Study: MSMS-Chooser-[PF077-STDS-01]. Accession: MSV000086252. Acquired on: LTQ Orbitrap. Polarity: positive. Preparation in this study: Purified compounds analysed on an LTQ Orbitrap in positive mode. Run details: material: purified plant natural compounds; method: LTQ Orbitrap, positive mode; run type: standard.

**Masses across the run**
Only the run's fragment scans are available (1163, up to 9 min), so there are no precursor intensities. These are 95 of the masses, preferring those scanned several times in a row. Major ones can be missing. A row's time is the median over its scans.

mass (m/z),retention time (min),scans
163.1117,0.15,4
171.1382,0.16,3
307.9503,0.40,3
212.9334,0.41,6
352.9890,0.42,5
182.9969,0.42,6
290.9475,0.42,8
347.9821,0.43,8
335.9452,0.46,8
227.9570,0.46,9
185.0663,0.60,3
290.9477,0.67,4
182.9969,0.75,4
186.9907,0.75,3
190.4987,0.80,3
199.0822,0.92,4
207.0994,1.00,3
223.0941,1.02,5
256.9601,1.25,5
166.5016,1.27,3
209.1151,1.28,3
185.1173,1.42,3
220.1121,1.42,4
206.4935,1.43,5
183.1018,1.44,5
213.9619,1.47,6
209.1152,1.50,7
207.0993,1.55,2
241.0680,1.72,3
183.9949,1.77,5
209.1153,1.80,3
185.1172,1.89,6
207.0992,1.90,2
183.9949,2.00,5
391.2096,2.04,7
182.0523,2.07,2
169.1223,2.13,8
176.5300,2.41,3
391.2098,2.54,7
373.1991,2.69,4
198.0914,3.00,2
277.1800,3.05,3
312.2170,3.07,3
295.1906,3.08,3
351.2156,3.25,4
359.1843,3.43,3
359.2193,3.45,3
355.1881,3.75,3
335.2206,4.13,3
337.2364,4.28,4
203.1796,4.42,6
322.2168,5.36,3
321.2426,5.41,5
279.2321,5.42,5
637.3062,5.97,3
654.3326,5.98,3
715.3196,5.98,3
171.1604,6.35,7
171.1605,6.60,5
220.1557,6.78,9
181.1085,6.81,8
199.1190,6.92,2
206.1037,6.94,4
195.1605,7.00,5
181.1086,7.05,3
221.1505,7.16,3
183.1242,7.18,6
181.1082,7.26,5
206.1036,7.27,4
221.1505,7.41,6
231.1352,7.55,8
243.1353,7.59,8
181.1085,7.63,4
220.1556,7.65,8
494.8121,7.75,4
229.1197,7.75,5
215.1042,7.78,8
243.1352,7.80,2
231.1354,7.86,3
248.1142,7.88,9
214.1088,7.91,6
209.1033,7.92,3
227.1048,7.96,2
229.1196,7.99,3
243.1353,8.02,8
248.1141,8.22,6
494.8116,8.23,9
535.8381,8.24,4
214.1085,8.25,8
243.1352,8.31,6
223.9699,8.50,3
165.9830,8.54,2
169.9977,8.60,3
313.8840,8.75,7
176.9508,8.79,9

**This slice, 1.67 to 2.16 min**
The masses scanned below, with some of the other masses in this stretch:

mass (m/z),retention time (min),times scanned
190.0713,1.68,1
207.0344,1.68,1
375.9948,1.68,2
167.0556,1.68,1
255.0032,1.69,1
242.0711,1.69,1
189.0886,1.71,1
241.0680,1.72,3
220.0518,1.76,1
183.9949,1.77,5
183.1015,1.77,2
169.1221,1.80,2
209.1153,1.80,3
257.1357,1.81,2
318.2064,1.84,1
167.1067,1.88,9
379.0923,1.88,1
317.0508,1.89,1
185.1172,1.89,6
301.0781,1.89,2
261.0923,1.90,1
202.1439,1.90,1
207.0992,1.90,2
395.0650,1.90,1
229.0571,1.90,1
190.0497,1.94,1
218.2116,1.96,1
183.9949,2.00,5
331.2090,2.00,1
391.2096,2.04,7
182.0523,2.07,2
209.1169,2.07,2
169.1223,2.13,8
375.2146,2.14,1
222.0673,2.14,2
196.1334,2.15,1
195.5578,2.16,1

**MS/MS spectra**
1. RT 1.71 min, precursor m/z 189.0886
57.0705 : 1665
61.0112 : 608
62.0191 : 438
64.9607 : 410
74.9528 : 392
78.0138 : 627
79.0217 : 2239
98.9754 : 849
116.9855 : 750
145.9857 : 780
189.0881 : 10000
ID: Ion formula probably C10H14NaO2+. Another ion of the same compound would help confirm this.

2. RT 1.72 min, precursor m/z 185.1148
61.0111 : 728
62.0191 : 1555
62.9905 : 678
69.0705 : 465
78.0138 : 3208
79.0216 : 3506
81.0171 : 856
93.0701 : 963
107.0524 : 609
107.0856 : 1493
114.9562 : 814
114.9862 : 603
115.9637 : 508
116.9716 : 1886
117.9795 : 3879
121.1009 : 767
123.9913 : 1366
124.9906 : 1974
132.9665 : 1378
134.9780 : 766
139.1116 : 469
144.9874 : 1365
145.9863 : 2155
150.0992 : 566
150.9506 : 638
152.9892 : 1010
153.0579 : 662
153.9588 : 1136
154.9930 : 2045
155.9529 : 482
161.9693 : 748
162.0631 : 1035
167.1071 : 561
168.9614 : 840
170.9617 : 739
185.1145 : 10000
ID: Formula: undetermined. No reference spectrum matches.

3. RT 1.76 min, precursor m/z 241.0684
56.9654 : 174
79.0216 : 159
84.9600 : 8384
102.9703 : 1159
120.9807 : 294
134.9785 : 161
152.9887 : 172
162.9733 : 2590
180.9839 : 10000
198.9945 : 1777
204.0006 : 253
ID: Reads as inorganic or metal-containing ion.

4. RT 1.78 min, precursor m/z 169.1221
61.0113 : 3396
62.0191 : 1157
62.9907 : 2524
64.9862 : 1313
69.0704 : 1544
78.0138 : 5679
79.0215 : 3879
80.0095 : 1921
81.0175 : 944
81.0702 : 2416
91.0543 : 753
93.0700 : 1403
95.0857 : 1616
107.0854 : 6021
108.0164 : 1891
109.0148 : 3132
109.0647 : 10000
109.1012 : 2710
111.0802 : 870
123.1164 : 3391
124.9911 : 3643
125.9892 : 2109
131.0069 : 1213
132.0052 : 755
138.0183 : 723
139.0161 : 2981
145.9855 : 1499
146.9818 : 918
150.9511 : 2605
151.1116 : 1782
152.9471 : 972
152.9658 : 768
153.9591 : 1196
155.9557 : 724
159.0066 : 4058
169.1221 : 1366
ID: Ion C10H17O2+, likely [M+H]+ of C10H16O2; structure open. Some main peaks are unassigned, so the spectrum may be mixed.

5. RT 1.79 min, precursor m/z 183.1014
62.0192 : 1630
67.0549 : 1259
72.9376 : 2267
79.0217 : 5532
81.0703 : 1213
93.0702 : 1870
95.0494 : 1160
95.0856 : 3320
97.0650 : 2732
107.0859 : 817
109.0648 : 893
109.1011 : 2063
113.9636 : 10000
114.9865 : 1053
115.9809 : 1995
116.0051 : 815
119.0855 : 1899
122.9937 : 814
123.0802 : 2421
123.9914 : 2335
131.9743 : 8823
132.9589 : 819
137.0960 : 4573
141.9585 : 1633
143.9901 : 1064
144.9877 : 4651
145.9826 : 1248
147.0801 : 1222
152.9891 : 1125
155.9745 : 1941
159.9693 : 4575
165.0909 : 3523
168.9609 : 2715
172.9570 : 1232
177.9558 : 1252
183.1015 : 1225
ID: Ion C10H15O3+, likely [M+H]+ of C10H14O3; structure open. Some main peaks are unassigned, so the spectrum may be mixed.

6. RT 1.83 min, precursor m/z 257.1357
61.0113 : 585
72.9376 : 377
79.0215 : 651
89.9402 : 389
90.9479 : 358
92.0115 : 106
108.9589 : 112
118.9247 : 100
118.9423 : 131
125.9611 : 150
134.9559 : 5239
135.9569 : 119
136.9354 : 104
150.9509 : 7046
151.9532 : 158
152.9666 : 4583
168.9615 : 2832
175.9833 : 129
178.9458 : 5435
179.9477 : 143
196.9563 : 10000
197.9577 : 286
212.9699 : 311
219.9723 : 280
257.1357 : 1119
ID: Reads as inorganic or metal-containing ion.

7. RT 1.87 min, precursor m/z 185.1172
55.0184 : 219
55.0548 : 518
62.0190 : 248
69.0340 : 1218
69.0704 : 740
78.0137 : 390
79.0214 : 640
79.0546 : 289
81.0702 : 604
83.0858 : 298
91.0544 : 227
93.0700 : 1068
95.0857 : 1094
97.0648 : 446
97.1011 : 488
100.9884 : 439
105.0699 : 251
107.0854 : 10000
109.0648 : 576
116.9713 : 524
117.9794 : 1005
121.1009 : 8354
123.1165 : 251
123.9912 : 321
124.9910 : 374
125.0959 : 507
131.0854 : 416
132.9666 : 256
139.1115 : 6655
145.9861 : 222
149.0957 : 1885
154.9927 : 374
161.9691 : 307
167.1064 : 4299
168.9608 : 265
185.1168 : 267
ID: Ion formula C10H17O3+; adduct and structure open.
Annotated peaks: m/z 185.1168 C10H17O3+ (precursor) | m/z 167.1064 C10H15O2+ | m/z 149.0957 C10H13O+ | m/z 139.1115 C9H15O+ | m/z 131.0854 C10H11+ | m/z 125.0959 C8H13O+ | m/z 121.1009 C9H13+ | m/z 109.0648 C7H9O+ | m/z 107.0854 C8H11+ | m/z 97.1011 C7H13+ | m/z 97.0648 C6H9O+ | m/z 95.0857 C7H11+ | m/z 93.0700 C7H9+ | m/z 81.0702 C6H9+ | m/z 69.0704 C5H9+ | m/z 69.0340 C4H5O+ | m/z 55.0548 C4H7+

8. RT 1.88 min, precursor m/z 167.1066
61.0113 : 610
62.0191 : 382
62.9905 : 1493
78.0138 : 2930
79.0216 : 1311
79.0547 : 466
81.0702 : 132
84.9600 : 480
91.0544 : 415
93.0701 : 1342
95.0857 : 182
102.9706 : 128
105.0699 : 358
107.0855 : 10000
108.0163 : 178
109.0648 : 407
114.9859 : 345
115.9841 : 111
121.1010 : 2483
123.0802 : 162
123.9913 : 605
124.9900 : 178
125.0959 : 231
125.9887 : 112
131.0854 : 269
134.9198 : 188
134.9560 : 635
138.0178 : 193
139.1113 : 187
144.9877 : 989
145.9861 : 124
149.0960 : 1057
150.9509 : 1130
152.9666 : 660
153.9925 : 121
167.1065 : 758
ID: Ion formula C10H15O2+; adduct and structure open. May be an in-source fragment.
Annotated peaks: m/z 167.1065 C10H15O2+ (precursor) | m/z 149.0960 C10H13O+ | m/z 121.1010 C9H13+ | m/z 109.0648 C7H9O+ | m/z 107.0855 C8H11+ | m/z 93.0701 C7H9+ | m/z 91.0544 C7H7+ | m/z 79.0547 C6H7+

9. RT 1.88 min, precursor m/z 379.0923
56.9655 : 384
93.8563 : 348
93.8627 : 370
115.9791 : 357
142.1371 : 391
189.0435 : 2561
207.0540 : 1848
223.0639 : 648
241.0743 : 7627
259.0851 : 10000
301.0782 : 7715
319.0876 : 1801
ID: Ranked ion formulas (unconfirmed): C18H17F2N2O3S+ 0.39; C12H19N4O8S+ 0.10. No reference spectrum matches.

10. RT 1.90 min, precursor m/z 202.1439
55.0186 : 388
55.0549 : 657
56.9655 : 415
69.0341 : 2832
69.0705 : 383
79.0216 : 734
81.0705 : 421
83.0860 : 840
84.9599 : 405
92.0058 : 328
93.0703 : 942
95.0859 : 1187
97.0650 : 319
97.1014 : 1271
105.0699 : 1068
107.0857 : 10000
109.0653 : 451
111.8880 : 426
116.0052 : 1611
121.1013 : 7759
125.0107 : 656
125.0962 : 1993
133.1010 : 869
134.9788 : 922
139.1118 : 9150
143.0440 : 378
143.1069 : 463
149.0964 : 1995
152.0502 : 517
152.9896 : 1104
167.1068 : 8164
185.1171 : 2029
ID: Ion C10H20NO3+, likely [M+NH4]+ of C10H16O3; structure open. Class: Lactones.
Annotated peaks: m/z 185.1171 C10H17O3+ | m/z 167.1068 C10H15O2+ | m/z 149.0964 C10H13O+ | m/z 143.1069 C8H15O2+ | m/z 139.1118 C9H15O+ | m/z 125.0962 C8H13O+ | m/z 121.1013 C9H13+ | m/z 109.0653 C7H9O+ | m/z 107.0857 C8H11+ | m/z 105.0699 C8H9+ | m/z 97.1014 C7H13+ | m/z 95.0859 C7H11+ | m/z 93.0703 C7H9+ | m/z 83.0860 C6H11+ | m/z 81.0705 C6H9+ | m/z 69.0341 C4H5O+ | m/z 55.0549 C4H7+
Ranked candidates for C10H16O3 [M+NH4]+: CC(=O)CCCCC1CCC(=O)O1 (in silico) (17%) | CC(=O)CCC1CC(=O)OC1(C)C (3%) | 6,6-dimethyl-5-(2-oxopropyl)oxan-2-one, CC(=O)CC1CCC(=O)OC1(C)C (3%) | not listed (77%)

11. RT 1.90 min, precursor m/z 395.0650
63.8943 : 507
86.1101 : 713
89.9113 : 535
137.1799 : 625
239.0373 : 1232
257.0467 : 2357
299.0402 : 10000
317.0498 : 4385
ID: Ranked ion formulas (unconfirmed): C14H19O11S+ 0.43; C18H20ClN2O2S2+ 0.10. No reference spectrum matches.

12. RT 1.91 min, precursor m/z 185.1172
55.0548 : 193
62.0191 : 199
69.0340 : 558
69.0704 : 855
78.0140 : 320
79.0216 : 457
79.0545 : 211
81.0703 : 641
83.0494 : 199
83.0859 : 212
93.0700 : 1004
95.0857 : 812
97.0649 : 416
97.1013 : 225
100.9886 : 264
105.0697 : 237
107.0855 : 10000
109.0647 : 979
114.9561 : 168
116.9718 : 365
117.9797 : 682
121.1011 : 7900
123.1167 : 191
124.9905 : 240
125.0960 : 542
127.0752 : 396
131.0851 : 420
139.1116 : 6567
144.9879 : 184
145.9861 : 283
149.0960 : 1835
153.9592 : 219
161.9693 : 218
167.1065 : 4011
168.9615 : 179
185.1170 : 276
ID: Appears at about the same time as scan 10, and together they fit one molecule, C10H16O3, as [M+NH4]+ there and [M+H]+ here. The ion is then C10H17O3+.
Annotated peaks: m/z 185.1170 C10H17O3+ (precursor) | m/z 167.1065 C10H15O2+ | m/z 149.0960 C10H13O+ | m/z 139.1116 C9H15O+ | m/z 131.0851 C10H11+ | m/z 125.0960 C8H13O+ | m/z 121.1011 C9H13+ | m/z 109.0647 C7H9O+ | m/z 107.0855 C8H11+ | m/z 97.0649 C6H9O+ | m/z 95.0857 C7H11+ | m/z 93.0700 C7H9+ | m/z 81.0703 C6H9+ | m/z 69.0704 C5H9+ | m/z 69.0340 C4H5O+

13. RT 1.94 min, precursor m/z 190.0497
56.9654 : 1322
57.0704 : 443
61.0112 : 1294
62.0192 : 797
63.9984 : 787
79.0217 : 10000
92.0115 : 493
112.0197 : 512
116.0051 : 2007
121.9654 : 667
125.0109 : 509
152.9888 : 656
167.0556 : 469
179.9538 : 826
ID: Ion formula probably C10H8NO3+. Some main peaks are unassigned, so the spectrum may be mixed.

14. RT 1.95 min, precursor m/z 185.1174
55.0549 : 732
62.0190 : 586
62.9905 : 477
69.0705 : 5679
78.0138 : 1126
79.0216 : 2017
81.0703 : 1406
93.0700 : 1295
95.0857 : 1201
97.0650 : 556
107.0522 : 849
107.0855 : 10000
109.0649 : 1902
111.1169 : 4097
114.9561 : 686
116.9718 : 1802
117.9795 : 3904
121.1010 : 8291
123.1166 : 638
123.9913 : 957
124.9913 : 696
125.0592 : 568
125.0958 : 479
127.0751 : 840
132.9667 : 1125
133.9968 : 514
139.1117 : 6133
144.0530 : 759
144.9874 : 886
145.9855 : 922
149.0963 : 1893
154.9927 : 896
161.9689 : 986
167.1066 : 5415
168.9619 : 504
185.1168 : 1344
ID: Elutes with scan 10, and the two masses fit one molecule, C10H16O3, as [M+NH4]+ there and [M+H]+ here. So this ion is probably C10H17O3+.
Annotated peaks: m/z 185.1168 C10H17O3+ (precursor) | m/z 167.1066 C10H15O2+ | m/z 149.0963 C10H13O+ | m/z 139.1117 C9H15O+ | m/z 127.0751 C7H11O2+ | m/z 125.0958 C8H13O+ | m/z 125.0592 C7H9O2+ | m/z 123.1166 C9H15+ | m/z 121.1010 C9H13+ | m/z 111.1169 C8H15+ | m/z 109.0649 C7H9O+ | m/z 107.0855 C8H11+ | m/z 97.0650 C6H9O+ | m/z 95.0857 C7H11+ | m/z 93.0700 C7H9+ | m/z 81.0703 C6H9+ | m/z 69.0705 C5H9+ | m/z 55.0549 C4H7+

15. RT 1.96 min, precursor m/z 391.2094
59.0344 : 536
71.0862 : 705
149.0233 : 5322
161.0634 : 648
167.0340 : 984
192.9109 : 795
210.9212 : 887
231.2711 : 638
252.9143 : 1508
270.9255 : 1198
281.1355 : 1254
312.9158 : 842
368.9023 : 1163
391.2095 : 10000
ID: Ion formula probably C20H32NaO6+.
Annotated peaks: m/z 391.2095 C20H32NaO6+ (precursor) | m/z 281.1355 C13H22NaO5+ | m/z 167.0340 C8H7O4+ | m/z 149.0233 C8H5O3+ | m/z 71.0862 C5H11+

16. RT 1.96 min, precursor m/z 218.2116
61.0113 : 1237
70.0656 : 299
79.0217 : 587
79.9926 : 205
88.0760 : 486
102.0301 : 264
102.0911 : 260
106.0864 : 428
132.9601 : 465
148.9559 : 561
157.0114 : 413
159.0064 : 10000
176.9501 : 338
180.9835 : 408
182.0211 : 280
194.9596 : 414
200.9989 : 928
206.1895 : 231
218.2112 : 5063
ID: Ion formula C12H28NO2+; adduct and structure open. Some main peaks are unassigned, so the spectrum may be mixed.

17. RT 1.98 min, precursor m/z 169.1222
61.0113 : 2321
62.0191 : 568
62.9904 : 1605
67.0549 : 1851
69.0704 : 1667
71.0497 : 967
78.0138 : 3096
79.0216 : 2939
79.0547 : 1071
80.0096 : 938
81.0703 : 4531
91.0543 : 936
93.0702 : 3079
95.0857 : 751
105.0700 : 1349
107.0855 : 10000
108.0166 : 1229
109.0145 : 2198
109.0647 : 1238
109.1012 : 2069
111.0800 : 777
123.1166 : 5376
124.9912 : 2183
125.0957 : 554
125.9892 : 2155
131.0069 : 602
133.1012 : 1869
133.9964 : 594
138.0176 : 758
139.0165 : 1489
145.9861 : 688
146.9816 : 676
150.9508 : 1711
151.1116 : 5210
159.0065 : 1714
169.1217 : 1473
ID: Ion formula C10H17O2+; adduct and structure open.
Annotated peaks: m/z 169.1217 C10H17O2+ (precursor) | m/z 151.1116 C10H15O+ | m/z 133.1012 C10H13+ | m/z 125.0957 C8H13O+ | m/z 123.1166 C9H15+ | m/z 111.0800 C7H11O+ | m/z 109.1012 C8H13+ | m/z 109.0647 C7H9O+ | m/z 107.0855 C8H11+ | m/z 105.0700 C8H9+ | m/z 95.0857 C7H11+ | m/z 93.0702 C7H9+ | m/z 91.0543 C7H7+ | m/z 81.0703 C6H9+ | m/z 79.0547 C6H7+ | m/z 71.0497 C4H7O+ | m/z 69.0704 C5H9+ | m/z 67.0549 C5H7+

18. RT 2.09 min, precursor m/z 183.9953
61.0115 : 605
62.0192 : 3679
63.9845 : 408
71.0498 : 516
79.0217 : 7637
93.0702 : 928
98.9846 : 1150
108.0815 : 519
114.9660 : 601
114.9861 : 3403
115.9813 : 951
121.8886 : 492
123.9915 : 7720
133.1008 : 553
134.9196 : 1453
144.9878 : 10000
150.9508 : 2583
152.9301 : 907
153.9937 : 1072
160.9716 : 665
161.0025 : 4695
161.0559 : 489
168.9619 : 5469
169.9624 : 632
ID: Reads as inorganic or metal-containing ion.

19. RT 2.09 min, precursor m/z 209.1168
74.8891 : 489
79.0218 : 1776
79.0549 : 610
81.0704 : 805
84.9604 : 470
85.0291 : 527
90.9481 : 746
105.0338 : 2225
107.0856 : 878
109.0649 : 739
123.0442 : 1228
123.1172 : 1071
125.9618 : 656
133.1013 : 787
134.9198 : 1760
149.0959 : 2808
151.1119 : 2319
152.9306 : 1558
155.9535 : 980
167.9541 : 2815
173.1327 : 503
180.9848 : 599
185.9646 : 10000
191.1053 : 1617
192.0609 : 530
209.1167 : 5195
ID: Ion formula probably C12H17O3+. The call may need more than this one scan. Some main peaks are unassigned, so the spectrum may be mixed.

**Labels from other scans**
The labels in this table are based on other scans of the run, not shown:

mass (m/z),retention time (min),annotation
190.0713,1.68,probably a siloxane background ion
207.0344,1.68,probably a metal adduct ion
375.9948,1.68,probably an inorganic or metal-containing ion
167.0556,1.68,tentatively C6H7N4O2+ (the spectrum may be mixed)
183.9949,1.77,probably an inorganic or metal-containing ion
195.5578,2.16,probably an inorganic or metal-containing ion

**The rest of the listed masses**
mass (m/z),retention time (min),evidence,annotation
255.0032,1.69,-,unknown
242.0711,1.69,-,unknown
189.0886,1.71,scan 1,tentatively C10H14NaO2+
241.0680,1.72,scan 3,probably an inorganic or metal-containing ion
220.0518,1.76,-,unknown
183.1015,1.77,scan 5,probably C10H14O3 [M+H]+ (the spectrum may be mixed)
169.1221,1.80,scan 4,probably C10H16O2 [M+H]+ (the spectrum may be mixed)
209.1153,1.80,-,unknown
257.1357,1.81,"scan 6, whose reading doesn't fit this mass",unknown
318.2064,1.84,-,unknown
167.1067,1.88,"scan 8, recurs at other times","C10H15O2+ (perhaps background, or a peak's tail)"
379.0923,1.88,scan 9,unknown
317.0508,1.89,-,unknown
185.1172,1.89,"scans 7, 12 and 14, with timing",probably [M+H]+ of the molecule that gives 202.1439 (C10H16O3)
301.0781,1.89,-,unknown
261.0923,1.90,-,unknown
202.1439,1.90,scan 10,probably C10H16O3 [M+NH4]+
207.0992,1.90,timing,probably [M+Na]+ of the molecule that gives 202.1439 (C10H16O3)
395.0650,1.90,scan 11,unknown
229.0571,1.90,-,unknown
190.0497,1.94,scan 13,tentatively C10H8NO3+ (the spectrum may be mixed)
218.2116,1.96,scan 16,probably C12H28NO2+ (the spectrum may be mixed)
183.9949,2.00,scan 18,probably an inorganic or metal-containing ion
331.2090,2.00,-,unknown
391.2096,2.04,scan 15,tentatively C20H32NaO6+
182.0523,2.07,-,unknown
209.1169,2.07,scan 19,tentatively C12H17O3+ (the spectrum may be mixed)
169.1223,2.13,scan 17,C10H17O2+
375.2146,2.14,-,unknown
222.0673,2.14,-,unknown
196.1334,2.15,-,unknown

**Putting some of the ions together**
- At 1.90 min, 3 masses probably come from one molecule, C10H16O3: 202.1439 [M+NH4]+, 185.1172 [M+H]+ and 207.0992 [M+Na]+.